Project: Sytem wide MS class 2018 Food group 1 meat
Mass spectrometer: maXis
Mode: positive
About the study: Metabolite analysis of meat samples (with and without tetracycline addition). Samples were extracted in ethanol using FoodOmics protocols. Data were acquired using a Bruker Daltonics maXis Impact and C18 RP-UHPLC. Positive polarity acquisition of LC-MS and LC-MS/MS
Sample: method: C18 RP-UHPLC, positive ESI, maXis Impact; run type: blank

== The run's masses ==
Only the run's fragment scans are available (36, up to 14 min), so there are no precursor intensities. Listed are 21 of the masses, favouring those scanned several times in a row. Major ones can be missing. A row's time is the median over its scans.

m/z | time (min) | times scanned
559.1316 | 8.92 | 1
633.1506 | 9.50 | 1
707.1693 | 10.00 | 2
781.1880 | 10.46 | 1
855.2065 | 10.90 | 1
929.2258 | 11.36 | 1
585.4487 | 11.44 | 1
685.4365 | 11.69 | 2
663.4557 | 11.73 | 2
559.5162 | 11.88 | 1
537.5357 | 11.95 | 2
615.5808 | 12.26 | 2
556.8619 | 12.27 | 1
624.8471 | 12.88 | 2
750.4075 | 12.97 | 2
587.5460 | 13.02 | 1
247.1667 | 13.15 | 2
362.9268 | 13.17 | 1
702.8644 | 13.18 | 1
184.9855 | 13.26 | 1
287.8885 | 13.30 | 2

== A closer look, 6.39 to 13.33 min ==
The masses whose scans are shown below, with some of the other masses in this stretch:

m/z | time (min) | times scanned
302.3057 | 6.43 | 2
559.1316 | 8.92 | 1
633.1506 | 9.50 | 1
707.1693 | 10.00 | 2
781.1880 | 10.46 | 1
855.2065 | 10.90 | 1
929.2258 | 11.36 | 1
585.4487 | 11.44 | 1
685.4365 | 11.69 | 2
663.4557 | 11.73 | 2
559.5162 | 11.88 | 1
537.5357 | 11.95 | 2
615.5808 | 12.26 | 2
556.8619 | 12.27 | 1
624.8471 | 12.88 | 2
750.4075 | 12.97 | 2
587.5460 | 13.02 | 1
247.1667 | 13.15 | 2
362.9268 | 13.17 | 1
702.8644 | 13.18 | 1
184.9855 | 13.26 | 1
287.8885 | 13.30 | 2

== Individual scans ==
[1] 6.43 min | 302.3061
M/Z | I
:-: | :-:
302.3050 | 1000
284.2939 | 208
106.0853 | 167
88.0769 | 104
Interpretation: Composition C18H40NO2+; not identified further. A better scan would help confirm this.

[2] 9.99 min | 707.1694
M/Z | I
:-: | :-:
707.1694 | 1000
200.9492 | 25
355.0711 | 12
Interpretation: Reads as siloxane background ion.

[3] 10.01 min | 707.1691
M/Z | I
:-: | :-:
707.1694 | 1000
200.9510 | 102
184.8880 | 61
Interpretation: Reads as siloxane background ion. A better scan would help confirm this.

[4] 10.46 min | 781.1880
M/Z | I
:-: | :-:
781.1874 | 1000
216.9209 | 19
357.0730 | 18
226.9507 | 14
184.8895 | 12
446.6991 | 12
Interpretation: Reads as siloxane background ion. A better scan would help confirm this.

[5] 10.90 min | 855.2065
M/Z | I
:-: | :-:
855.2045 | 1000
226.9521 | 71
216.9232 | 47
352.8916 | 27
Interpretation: Reads as siloxane background ion. A better scan would help confirm this.

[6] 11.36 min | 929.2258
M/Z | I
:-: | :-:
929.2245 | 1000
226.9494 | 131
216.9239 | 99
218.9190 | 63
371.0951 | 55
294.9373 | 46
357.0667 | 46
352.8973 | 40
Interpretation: Reads as siloxane background ion. A better scan would help confirm this.

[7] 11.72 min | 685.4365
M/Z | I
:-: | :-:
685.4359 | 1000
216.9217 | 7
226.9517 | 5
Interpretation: Composition C42H63NaO4P+; not identified further. Another ion of the same compound would help confirm this.

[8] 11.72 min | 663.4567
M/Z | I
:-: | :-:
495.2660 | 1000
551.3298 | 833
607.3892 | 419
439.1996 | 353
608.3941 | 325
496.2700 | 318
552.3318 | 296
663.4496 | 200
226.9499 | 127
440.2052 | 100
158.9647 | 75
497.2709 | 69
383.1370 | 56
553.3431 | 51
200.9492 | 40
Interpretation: Putatively Tris(2,4-di-tert-butylphenyl)phosphate (C42H63O4P, [M+H]+): CC(C)(C)c1ccc(OP(=O)(Oc2ccc(C(C)(C)C)cc2C(C)(C)C)Oc2ccc(C(C)(C)C)cc2C(C)(C)C)c(C(C)(C)C)c1. (Organic acids and derivatives / Organic phosphoric acids and derivatives).
Peak assignments: 495.2660 = C30H40O4P+; 551.3298 = C34H48O4P+; 607.3892 = C38H56O4P+ (C4H8 lost); 663.4496 = precursor

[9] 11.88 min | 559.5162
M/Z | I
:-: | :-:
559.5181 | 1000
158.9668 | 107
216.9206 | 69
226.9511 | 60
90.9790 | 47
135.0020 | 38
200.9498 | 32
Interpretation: Composition C34H68N2NaO2+; not identified further. Another ion of the same compound would help confirm this.

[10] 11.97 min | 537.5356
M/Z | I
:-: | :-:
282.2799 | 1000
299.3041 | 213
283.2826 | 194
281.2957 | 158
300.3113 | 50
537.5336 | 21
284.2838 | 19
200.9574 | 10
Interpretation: Tentatively N-[2-(hexadecanoylamino)ethyl]hexadecanamide, CCCCCCCCCCCCCCCC(=O)NCCNC(=O)CCCCCCCCCCCCCCC or a related isomer (C34H68N2O2, [M+H]+). Likely class: Fatty Acyls.
Peak assignments: 281.2957 = C18H37N2+; 282.2799 = C18H36NO+; 299.3041 = C18H39N2O+; 537.5336 = precursor

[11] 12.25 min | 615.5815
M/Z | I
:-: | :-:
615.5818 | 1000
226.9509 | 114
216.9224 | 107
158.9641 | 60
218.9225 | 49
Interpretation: Reads as inorganic or metal-containing ion.

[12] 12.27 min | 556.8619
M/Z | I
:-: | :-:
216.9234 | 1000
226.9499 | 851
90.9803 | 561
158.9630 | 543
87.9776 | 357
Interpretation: Reads as inorganic or metal-containing ion.

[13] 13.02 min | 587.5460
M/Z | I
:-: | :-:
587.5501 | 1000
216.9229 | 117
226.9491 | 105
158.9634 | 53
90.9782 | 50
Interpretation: Reads as inorganic or metal-containing ion. A better scan would help confirm this.

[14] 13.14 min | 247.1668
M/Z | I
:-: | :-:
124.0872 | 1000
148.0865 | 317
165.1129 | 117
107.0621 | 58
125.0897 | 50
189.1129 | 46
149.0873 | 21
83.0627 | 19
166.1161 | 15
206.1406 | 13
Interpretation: Best ion formula, uncertain: C12H19N6+.
Peak assignments: 124.0872 = C6H10N3+; 148.0865 = C8H10N3+ (C4H9N3 lost); 165.1129 = C8H13N4+ (C4H6N2 lost); 189.1129 = C10H13N4+ (C2H6N2 lost)

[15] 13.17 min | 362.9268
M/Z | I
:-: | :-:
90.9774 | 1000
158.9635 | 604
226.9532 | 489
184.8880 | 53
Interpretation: Reads as salt cluster ion.

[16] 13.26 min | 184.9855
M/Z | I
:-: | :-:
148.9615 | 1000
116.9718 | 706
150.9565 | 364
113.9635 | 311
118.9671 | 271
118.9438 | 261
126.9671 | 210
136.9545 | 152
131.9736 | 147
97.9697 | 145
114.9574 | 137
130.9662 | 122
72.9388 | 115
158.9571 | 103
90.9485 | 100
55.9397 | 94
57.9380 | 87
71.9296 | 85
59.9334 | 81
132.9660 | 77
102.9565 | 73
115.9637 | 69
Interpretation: Reads as inorganic or metal-containing ion.

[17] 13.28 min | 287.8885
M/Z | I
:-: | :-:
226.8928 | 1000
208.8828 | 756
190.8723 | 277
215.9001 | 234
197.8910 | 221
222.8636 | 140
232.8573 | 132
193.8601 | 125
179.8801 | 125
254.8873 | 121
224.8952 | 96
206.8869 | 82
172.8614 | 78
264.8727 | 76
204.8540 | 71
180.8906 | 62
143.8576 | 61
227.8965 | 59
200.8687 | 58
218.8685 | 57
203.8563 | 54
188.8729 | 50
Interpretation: Reads as inorganic or metal-containing ion.

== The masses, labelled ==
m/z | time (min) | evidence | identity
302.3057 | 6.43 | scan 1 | probably C18H40NO2+
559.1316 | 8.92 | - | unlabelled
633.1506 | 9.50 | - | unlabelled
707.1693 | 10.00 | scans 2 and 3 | probably a siloxane background ion
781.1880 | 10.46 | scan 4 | probably a siloxane background ion
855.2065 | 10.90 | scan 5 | probably a siloxane background ion
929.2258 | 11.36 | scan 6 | probably a siloxane background ion
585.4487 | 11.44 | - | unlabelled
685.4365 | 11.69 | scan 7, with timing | probably [M+Na]+ of the molecule that gives 663.4557 (putatively Tris(2,4-di-tert-butylphenyl)phosphate), usually a lab contaminant
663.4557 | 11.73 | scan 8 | putatively Tris(2,4-di-tert-butylphenyl)phosphate, C42H63O4P [M+H]+, usually a lab contaminant
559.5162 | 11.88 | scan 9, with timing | probably [M+Na]+ of the molecule that gives 537.5357 (tentatively N-[2-(hexadecanoylamino)ethyl]hexadecanamide or an isomer), usually a lab contaminant
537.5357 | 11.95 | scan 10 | tentatively N-[2-(hexadecanoylamino)ethyl]hexadecanamide or an isomer, C34H68N2O2 [M+H]+, usually a lab contaminant
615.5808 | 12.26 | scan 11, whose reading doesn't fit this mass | unlabelled
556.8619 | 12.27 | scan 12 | probably an inorganic or metal-containing ion
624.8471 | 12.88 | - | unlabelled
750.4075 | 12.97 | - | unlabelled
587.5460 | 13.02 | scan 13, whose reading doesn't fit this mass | unlabelled
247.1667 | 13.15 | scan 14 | tentatively C12H19N6+
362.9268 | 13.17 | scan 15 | probably a salt cluster ion
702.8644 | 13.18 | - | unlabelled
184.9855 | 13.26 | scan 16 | probably an inorganic or metal-containing ion
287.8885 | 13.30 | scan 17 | probably an inorganic or metal-containing ion

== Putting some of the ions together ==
- At 11.73 min, 2 masses probably come from one molecule, putatively Tris(2,4-di-tert-butylphenyl)phosphate (C42H63O4P), usually a lab contaminant: 663.4557 [M+H]+ and 685.4365 [M+Na]+.
- At 11.95 min, 2 masses probably come from one molecule, tentatively N-[2-(hexadecanoylamino)ethyl]hexadecanamide or an isomer (C34H68N2O2), usually a lab contaminant: 537.5357 [M+H]+ and 559.5162 [M+Na]+.